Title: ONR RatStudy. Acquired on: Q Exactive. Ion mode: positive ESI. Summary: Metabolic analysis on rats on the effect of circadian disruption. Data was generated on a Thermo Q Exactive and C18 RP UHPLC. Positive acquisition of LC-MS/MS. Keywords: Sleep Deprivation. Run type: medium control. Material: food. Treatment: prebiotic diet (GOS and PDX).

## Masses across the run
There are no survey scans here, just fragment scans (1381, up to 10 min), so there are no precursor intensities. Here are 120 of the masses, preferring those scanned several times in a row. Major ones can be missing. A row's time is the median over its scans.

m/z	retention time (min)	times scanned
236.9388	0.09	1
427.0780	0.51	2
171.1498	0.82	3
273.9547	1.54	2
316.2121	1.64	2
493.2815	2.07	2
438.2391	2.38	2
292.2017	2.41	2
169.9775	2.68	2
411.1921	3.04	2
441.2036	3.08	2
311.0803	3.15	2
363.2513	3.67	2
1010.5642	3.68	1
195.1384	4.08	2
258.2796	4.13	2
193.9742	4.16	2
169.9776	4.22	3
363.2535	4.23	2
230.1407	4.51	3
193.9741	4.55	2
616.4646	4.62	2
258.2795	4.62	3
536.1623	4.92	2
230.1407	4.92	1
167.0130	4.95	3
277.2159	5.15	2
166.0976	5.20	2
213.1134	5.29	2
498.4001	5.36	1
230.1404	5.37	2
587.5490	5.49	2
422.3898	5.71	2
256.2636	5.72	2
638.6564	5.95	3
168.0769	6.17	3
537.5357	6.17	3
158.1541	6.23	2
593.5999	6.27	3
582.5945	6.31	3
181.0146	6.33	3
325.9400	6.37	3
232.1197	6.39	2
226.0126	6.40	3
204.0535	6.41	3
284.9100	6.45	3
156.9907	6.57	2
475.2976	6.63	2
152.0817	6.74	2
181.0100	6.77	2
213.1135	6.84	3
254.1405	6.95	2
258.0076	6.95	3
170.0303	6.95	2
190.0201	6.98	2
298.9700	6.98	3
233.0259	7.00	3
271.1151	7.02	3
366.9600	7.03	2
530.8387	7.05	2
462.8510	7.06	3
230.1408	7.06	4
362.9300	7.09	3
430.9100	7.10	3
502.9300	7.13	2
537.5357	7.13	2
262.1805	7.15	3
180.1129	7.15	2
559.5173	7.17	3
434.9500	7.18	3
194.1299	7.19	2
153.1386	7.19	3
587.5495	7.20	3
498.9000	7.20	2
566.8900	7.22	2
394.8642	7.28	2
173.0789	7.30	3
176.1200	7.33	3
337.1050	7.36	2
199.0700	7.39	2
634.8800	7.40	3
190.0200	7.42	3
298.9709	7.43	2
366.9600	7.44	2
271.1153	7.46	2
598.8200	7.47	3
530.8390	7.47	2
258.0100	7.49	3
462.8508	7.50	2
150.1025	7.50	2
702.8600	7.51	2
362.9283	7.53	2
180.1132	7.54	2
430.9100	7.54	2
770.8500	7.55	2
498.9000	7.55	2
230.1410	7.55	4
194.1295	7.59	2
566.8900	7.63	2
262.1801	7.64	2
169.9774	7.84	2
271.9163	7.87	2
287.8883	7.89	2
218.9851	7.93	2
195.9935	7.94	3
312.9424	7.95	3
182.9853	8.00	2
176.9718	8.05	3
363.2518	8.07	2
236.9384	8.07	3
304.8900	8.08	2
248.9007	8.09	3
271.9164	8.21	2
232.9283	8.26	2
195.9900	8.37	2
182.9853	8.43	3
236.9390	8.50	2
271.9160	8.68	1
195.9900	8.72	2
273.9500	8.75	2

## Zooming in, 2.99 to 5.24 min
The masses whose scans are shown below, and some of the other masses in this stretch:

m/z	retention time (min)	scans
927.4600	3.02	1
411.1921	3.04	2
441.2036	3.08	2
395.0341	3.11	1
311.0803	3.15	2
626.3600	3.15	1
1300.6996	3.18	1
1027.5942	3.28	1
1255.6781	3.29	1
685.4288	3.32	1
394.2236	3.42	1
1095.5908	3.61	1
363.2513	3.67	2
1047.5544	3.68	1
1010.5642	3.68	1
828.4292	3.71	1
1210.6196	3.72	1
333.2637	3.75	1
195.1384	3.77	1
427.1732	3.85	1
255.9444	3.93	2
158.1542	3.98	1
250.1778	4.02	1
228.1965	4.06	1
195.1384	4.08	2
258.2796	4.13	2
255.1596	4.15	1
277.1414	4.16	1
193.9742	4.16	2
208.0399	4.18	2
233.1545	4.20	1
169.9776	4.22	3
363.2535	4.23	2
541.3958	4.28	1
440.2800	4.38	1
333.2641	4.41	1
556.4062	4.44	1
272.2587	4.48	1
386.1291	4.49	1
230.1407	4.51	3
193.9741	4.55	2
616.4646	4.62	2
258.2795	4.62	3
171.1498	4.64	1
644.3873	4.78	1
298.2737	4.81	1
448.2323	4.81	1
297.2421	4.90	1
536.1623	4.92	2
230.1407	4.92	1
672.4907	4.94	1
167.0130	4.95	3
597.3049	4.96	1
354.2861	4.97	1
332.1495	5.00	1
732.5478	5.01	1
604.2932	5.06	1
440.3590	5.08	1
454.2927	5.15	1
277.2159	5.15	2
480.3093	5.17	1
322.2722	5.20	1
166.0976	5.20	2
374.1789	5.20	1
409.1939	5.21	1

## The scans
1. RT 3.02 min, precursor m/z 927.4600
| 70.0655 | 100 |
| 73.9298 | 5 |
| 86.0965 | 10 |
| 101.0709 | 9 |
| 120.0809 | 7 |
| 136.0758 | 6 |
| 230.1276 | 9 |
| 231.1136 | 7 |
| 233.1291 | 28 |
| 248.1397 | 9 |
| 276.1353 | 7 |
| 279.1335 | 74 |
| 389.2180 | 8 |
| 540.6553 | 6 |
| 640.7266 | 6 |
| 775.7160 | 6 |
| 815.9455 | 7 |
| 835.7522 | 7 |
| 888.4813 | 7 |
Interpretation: Ion C48H63N8O11+, likely [M+H]+ of C48H62N8O11; structure open. (p = 0.92).
Fragment ions: 70.0655 C4H8N+; 86.0965 C5H12N+; 101.0709 C4H9N2O+; 120.0809 C8H10N+; 136.0758 C8H10NO+; 231.1136 C13H15N2O2+; 233.1291 C13H17N2O2+; 248.1397 C13H18N3O2+; 276.1353 C14H18N3O3+

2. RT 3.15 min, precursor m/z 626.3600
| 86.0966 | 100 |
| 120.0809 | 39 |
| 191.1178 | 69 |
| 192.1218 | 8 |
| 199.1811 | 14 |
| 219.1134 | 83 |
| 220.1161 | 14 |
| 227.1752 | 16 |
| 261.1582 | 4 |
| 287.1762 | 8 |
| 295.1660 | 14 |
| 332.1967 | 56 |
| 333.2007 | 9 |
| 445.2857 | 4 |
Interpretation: Ion C33H48N5O7+, likely [M+H]+ of C33H47N5O7; structure open. (p = 1.00).
Structure candidates for C33H47N5O7 [M+H]+, most likely first: CC(C)CC(NC(=O)C(CC(C)C)NC(=O)C(Cc1ccccc1)NC(=O)C(C)N)C(=O)NC(Cc1ccc(O)cc1)C(=O)O (in silico) 0.10; something else 0.90
Fragment ions: 86.0966 C5H12N+; 120.0809 C8H10N+; 191.1178 C11H15N2O+; 199.1811 C11H23N2O+; 219.1134 C12H15N2O2+; 227.1752 C12H23N2O2+; 287.1762 C17H23N2O2+; 295.1660 C15H23N2O4+; 332.1967 C18H26N3O3+; 445.2857 C29H37N2O2+ (C4H11N3O5 lost)

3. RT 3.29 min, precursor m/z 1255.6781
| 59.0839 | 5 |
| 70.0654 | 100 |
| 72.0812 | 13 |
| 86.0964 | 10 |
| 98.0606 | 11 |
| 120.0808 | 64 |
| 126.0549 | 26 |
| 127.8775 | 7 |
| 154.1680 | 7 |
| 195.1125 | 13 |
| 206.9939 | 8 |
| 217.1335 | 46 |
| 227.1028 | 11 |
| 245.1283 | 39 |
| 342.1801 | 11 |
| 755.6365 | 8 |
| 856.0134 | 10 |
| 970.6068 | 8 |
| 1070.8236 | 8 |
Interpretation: Low-mass fragments fit 120.0808 C8H10N+, 86.0964 C5H12N+, 72.0812 C4H10N+, 70.0654 C4H8N+. No confident formula. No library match.

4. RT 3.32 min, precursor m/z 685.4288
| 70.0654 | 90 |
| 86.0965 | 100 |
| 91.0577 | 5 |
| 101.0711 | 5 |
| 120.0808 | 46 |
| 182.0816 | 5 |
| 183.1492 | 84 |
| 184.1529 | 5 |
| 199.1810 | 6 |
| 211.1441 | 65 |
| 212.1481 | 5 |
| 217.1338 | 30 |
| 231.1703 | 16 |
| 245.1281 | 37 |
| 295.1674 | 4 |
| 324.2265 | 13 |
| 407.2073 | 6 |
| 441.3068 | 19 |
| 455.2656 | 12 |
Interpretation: Ion C36H57N6O7+, likely [M+H]+ of C36H56N6O7; structure open. (p = 0.99). Likely class: Polypeptides.
Fragment ions: 70.0654 C4H8N+; 86.0965 C5H12N+; 101.0711 C4H9N2O+; 120.0808 C8H10N+; 182.0816 C9H12NO3+; 183.1492 C10H19N2O+; 199.1810 C11H23N2O+; 211.1441 C11H19N2O2+; 217.1338 C13H17N2O+; 231.1703 C11H23N2O3+; 245.1281 C14H17N2O2+; 455.2656 C25H35N4O4+

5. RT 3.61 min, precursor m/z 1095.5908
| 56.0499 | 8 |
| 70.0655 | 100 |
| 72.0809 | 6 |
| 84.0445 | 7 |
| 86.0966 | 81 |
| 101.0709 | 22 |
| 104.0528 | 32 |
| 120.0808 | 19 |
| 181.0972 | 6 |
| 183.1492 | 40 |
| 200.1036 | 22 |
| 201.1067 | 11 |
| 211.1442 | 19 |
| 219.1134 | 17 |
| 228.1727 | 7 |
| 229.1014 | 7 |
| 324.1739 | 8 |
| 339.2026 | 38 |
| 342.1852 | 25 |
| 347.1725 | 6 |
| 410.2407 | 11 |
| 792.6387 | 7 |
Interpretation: Low-mass fragments fit 120.0808 C8H10N+, 101.0709 C4H9N2O+, 86.0966 C5H12N+, 84.0445 C4H6NO+, 72.0809 C4H10N+, 70.0655 C4H8N+, 56.0499 C3H6N+. No confident formula. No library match.

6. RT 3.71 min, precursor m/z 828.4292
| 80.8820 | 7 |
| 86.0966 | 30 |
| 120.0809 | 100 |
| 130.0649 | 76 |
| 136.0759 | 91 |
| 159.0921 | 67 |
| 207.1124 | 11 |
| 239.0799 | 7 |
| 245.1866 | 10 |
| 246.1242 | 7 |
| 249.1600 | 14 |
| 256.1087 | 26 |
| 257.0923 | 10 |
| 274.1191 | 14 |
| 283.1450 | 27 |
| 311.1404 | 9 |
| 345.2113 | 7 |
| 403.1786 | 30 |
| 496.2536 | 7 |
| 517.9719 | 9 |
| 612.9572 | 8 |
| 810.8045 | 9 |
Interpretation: Ion C44H58N7O9+, likely [M+H]+ of C44H57N7O9; structure open. (p = 0.97).
Fragment ions: 86.0966 C5H12N+; 120.0809 C8H10N+; 130.0649 C9H8N+; 136.0759 C8H10NO+; 159.0921 C10H11N2+; 207.1124 C11H15N2O2+; 245.1866 C12H25N2O3+; 246.1242 C13H16N3O2+; 249.1600 C14H21N2O2+; 256.1087 C14H14N3O2+; 257.0923 C14H13N2O3+; 274.1191 C14H16N3O3+; 283.1450 C17H19N2O2+; 311.1404 C18H19N2O3+

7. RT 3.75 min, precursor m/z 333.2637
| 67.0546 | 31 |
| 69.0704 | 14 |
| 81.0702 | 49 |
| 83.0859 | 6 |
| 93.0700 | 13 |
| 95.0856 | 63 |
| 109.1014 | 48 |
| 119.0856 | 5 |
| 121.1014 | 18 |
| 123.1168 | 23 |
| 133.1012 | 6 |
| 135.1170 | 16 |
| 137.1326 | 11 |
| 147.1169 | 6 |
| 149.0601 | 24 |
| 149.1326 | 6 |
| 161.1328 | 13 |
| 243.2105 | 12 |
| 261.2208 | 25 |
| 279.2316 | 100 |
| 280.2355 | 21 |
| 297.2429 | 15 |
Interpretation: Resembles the [M+H]+ spectrum of 13,14-dihydro Prostaglandin F1-alpha (CCCCCC(O)CCC1C(O)CC(O)C1CCCCCCC(=O)O, m/z 359.2792); the precursor differs by -C2H2. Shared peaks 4, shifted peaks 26. So [M+H]+ of C18H36O5. The scaffold is a hypothesis.
Fragment ions: 67.0546 C5H7+; 69.0704 C5H9+; 81.0702 C6H9+; 83.0859 C6H11+; 93.0700 C7H9+; 95.0856 C7H11+; 109.1014 C8H13+; 119.0856 C9H11+; 121.1014 C9H13+; 123.1168 C9H15+; 133.1012 C10H13+; 135.1170 C10H15+; 137.1326 C10H17+; 147.1169 C11H15+; 149.1326 C11H17+; 161.1328 C12H17+; 243.2105 C18H27+; 261.2208 C18H29O+; 279.2316 C18H31O2+ (3 H2O lost); 297.2429 C18H33O3+ (2 H2O lost)

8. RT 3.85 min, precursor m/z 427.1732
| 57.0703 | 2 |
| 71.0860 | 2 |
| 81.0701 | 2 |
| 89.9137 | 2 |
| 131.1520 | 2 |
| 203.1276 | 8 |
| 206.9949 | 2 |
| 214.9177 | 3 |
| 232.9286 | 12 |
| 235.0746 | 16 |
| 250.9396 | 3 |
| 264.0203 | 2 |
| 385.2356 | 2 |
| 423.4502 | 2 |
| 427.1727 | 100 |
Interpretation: Ion C22H28NaO7+, likely [M+Na]+ of C22H28O7; structure open. Another ion of the same compound would help confirm this. (p = 0.92).
Fragment ions: 57.0703 C4H9+; 71.0860 C5H11+; 81.0701 C6H9+; 203.1276 C10H19O4+; 235.0746 C14H12NaO2+ (C8H16O5 lost); 427.1727 precursor

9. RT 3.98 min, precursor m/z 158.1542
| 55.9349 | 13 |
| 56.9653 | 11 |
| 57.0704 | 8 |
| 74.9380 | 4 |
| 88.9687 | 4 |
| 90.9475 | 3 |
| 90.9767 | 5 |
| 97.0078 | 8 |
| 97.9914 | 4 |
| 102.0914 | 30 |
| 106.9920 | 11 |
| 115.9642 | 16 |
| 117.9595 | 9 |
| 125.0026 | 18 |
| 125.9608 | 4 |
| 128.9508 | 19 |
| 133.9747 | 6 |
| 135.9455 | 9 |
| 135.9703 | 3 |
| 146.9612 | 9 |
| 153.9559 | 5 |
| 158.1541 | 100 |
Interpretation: Ion C9H20NO+, likely [M+H]+ of C9H19NO; structure open.

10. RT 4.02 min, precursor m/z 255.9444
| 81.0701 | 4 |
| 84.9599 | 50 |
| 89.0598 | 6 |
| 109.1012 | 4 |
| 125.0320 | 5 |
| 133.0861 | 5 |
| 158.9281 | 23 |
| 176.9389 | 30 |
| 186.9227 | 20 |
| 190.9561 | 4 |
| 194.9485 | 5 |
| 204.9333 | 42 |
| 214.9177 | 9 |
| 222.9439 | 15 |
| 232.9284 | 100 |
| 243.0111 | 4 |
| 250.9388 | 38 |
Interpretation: Reads as inorganic or metal-containing ion. (p = 0.80)

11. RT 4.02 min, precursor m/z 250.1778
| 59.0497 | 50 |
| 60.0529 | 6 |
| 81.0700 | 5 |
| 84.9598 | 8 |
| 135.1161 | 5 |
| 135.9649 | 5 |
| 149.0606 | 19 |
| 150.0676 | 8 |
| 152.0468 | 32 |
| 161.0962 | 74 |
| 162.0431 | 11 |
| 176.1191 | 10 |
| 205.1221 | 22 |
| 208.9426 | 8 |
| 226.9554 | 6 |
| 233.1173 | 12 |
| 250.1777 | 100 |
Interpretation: Low-mass fragments fit 81.0700 C6H9+, 59.0497 C3H7O+. No confident formula. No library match.

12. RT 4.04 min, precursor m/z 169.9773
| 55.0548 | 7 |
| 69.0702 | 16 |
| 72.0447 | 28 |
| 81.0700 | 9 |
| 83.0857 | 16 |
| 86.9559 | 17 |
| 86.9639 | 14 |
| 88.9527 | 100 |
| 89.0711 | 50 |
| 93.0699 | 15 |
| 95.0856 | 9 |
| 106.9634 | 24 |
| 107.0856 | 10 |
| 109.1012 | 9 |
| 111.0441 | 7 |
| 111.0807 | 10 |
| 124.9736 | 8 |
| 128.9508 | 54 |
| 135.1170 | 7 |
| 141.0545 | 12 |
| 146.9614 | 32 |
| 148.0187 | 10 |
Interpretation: No confident formula. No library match.

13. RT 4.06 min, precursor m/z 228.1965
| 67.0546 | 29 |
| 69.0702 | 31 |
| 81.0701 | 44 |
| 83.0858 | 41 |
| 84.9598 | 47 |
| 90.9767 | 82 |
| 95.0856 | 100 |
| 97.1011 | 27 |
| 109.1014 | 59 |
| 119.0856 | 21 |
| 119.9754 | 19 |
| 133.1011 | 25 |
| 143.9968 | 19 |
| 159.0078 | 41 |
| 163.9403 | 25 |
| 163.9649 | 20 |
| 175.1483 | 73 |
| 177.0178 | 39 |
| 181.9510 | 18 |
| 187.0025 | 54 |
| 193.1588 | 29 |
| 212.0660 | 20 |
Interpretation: Tentative composition C13H26NO2+. (p = 0.78).
Fragment ions: 67.0546 C5H7+ (C8H19NO2 lost); 69.0702 C5H9+ (C8H17NO2 lost); 81.0701 C6H9+ (C7H17NO2 lost); 83.0858 C6H11+ (C7H15NO2 lost); 95.0856 C7H11+ (C6H15NO2 lost); 97.1011 C7H13+ (C6H13NO2 lost); 109.1014 C8H13+ (C5H13NO2 lost); 119.0856 C9H11+; 133.1011 C10H13+; 175.1483 C13H19+ (2 H2O + NH3 lost); 193.1588 C13H21O+ (H2O + NH3 lost)

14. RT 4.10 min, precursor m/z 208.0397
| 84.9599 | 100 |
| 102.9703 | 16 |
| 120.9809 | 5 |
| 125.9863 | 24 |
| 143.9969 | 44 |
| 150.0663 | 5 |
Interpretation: Reads as calcium adduct ion (CaC7H10N3O2+). (p = 0.80)

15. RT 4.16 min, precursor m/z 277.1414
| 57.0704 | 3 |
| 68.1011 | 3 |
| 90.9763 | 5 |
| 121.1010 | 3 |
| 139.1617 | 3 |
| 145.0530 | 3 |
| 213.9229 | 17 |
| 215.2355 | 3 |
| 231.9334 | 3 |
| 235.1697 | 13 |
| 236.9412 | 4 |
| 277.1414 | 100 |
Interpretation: Ion formula C14H22NaO4+; adduct and structure open. Another ion of the same compound would help confirm this.

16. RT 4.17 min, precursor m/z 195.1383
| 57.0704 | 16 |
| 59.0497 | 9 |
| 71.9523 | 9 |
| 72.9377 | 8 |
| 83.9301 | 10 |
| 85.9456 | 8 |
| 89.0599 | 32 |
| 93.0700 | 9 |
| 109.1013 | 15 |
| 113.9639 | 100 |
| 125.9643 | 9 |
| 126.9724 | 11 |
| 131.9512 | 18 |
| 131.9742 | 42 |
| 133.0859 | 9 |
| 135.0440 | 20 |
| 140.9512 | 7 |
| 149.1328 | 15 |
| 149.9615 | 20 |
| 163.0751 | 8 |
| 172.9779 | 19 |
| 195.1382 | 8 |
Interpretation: Ion C12H19O2+, likely [M+H]+ of C12H18O2; structure open. Some main peaks are unassigned, so the spectrum may be mixed.

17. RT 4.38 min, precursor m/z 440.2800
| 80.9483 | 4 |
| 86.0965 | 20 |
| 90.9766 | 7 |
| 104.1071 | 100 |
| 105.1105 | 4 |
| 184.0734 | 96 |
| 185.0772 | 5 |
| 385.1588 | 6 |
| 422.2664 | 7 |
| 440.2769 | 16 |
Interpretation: [M+H]+ of LPC 12:0, C20H42NO7P (rule-based lipid annotation).
Fragment ions: 86.0965 C5H12N+; 104.1071 C5H14NO+; 184.0734 C5H15NO4P+; 422.2664 C20H41NO6P+ (H2O lost); 440.2769 precursor

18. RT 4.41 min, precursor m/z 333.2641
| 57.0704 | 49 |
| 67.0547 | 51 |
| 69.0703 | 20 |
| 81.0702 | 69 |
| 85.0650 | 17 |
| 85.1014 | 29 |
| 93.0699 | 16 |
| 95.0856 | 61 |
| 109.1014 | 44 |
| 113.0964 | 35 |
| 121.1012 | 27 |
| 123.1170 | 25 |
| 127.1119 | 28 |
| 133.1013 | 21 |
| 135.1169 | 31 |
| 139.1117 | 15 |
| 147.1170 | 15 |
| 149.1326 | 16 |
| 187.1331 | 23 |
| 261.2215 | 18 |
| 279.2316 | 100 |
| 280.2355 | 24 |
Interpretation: Ion C18H37O5+, likely [M+H]+ of C18H36O5; structure open. (p = 0.96).
Structure candidates for C18H36O5 [M+H]+, most likely first: CCCCCC(O)C(O)CC(O)CCCCCCCCC(=O)O (in silico) 0.05; 9,10,13-trihydroxystearic acid, CCCCCC(O)CCC(O)C(O)CCCCCCCC(=O)O 0.04; 9,12,13-trihydroxyoctadecanoic acid, CCCCCC(O)C(O)CCC(O)CCCCCCCC(=O)O (in silico) 0.03; something else 0.88
Fragment ions: 57.0704 C4H9+; 67.0547 C5H7+; 69.0703 C5H9+; 81.0702 C6H9+; 85.0650 C5H9O+; 85.1014 C6H13+; 93.0699 C7H9+; 95.0856 C7H11+; 109.1014 C8H13+; 113.0964 C7H13O+; 121.1012 C9H13+; 123.1170 C9H15+; 127.1119 C8H15O+; 133.1013 C10H13+; 135.1169 C10H15+; 139.1117 C9H15O+; 147.1170 C11H15+; 149.1326 C11H17+; 187.1331 C10H19O3+ (C8H18O2 lost); 261.2215 C18H29O+; 279.2316 C18H31O2+ (3 H2O lost)

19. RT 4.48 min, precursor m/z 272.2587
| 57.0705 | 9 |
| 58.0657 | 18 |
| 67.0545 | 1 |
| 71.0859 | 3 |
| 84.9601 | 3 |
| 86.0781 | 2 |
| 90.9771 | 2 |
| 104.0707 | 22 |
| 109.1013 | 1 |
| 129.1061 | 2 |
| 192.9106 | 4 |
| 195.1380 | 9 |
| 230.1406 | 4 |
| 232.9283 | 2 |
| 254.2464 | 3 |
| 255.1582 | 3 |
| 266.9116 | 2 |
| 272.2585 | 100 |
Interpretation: Ion formula C16H34NO2+; adduct and structure open. (p = 1.00).
Fragment ions: 57.0705 C4H9+; 58.0657 C3H8N+; 67.0545 C5H7+; 71.0859 C5H11+; 104.0707 C4H10NO2+ (C12H24 lost); 109.1013 C8H13+; 254.2464 C16H32NO+ (H2O lost); 272.2585 precursor

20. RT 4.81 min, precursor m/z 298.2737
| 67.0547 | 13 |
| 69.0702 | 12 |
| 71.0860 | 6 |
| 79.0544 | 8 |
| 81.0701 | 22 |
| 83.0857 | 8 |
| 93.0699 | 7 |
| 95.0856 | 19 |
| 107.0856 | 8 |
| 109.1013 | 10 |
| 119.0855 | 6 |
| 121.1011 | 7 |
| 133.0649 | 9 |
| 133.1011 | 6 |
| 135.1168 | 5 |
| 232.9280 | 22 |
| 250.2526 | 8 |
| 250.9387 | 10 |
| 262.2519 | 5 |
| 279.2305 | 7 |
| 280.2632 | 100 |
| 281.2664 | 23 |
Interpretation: Tentatively the lipid SPB 18:2;O2 (C18H35NO2, [M+H]+). (p = 0.56).
Fragment ions: 67.0547 C5H7+; 69.0702 C5H9+; 71.0860 C5H11+; 79.0544 C6H7+; 81.0701 C6H9+; 83.0857 C6H11+; 93.0699 C7H9+; 95.0856 C7H11+; 107.0856 C8H11+; 109.1013 C8H13+ (C10H23NO2 lost); 119.0855 C9H11+; 121.1011 C9H13+; 133.1011 C10H13+; 135.1168 C10H15+; 250.2526 C17H32N+ (CH4O2 lost); 262.2519 C18H32N+ (2 H2O lost); 280.2632 C18H34NO+ (H2O lost)

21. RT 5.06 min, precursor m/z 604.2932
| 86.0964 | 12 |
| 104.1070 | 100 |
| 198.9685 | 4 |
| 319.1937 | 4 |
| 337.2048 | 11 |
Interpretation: Low-mass fragments fit 104.1070 C5H14NO+, 86.0964 C5H12N+. No confident formula. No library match.

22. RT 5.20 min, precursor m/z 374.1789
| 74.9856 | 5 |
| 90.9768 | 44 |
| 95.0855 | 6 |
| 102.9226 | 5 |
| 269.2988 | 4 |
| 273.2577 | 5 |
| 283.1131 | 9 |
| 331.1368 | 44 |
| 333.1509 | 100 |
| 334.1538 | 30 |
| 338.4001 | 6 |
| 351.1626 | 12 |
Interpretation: Reads as metal adduct ion. (p = 0.58)

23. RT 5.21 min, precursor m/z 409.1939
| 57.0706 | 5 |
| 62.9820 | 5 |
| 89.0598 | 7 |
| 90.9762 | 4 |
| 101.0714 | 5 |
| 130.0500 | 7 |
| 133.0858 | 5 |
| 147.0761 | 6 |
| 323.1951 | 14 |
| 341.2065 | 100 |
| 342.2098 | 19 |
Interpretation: Mass differences fit C3H2O3 to 323.1951. Low-mass fragments fit 147.0761 C5H11N2O3+, 130.0500 C5H8NO3+, 89.0598 C4H9O2+. No confident formula. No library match.

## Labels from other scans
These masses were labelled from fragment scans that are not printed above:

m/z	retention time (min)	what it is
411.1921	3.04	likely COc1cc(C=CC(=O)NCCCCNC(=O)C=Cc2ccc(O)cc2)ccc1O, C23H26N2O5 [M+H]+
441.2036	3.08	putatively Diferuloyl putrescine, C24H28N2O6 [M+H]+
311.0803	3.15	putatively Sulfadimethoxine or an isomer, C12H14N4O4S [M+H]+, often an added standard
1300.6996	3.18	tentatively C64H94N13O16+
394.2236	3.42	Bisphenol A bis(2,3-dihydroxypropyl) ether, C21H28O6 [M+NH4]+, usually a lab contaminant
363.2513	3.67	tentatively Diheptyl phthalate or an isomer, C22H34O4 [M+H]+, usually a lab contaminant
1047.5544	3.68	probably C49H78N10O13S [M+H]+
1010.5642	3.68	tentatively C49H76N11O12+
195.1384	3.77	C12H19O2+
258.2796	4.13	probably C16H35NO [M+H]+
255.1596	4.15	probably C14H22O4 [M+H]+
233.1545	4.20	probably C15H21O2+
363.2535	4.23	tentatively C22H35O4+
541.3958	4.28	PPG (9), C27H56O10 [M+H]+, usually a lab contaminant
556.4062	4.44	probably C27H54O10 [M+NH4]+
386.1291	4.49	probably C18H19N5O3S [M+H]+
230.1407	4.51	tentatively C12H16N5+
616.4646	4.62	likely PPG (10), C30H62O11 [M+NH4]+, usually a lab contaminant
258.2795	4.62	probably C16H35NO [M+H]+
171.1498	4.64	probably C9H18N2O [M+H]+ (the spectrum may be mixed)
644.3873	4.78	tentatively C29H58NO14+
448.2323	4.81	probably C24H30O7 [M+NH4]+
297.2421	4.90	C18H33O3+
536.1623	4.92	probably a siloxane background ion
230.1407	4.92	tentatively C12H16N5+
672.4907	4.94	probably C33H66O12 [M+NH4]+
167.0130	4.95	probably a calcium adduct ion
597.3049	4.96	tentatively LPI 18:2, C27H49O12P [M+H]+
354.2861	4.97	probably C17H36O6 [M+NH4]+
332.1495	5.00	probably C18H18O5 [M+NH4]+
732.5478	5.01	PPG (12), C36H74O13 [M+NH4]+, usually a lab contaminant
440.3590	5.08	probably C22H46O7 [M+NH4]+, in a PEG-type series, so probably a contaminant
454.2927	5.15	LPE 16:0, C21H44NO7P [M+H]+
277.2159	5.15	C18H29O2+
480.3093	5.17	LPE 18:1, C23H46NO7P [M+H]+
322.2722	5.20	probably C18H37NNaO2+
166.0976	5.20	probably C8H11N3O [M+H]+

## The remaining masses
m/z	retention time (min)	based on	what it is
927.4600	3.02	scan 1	probably C48H62N8O11 [M+H]+
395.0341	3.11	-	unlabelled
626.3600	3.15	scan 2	probably C33H47N5O7 [M+H]+
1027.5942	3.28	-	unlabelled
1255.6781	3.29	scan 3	unlabelled
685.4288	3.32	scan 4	probably C36H56N6O7 [M+H]+
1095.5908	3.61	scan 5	unlabelled
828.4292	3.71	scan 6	probably C44H57N7O9 [M+H]+
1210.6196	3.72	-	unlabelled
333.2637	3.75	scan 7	probably C18H36O5 [M+H]+
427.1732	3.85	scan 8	probably C22H28O7 [M+Na]+
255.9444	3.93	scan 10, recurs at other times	probably an inorganic or metal-containing ion (perhaps background, or a peak's tail)
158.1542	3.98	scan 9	probably C9H19NO [M+H]+
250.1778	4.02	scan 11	unlabelled
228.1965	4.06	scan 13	tentatively C13H26NO2+
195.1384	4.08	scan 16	probably C12H18O2 [M+H]+ (the spectrum may be mixed)
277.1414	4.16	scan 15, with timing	probably [M+Na]+ of the molecule that gives 255.1596 (C14H22O4)
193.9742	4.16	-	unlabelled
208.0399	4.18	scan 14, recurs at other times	probably a calcium adduct ion (perhaps background, or a peak's tail)
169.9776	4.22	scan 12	unlabelled
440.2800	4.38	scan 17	LPC 12:0, C20H42NO7P [M+H]+
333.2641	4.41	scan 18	probably C18H36O5 [M+H]+
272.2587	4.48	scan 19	C16H34NO2+
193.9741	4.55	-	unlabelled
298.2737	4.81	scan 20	tentatively SPB 18:2;O2, C18H35NO2 [M+H]+
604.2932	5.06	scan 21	unlabelled
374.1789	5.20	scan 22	probably a metal adduct ion
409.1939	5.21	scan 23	unlabelled

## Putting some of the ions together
- At 4.15 min, 2 masses probably come from one molecule, C14H22O4: 255.1596 [M+H]+ and 277.1414 [M+Na]+.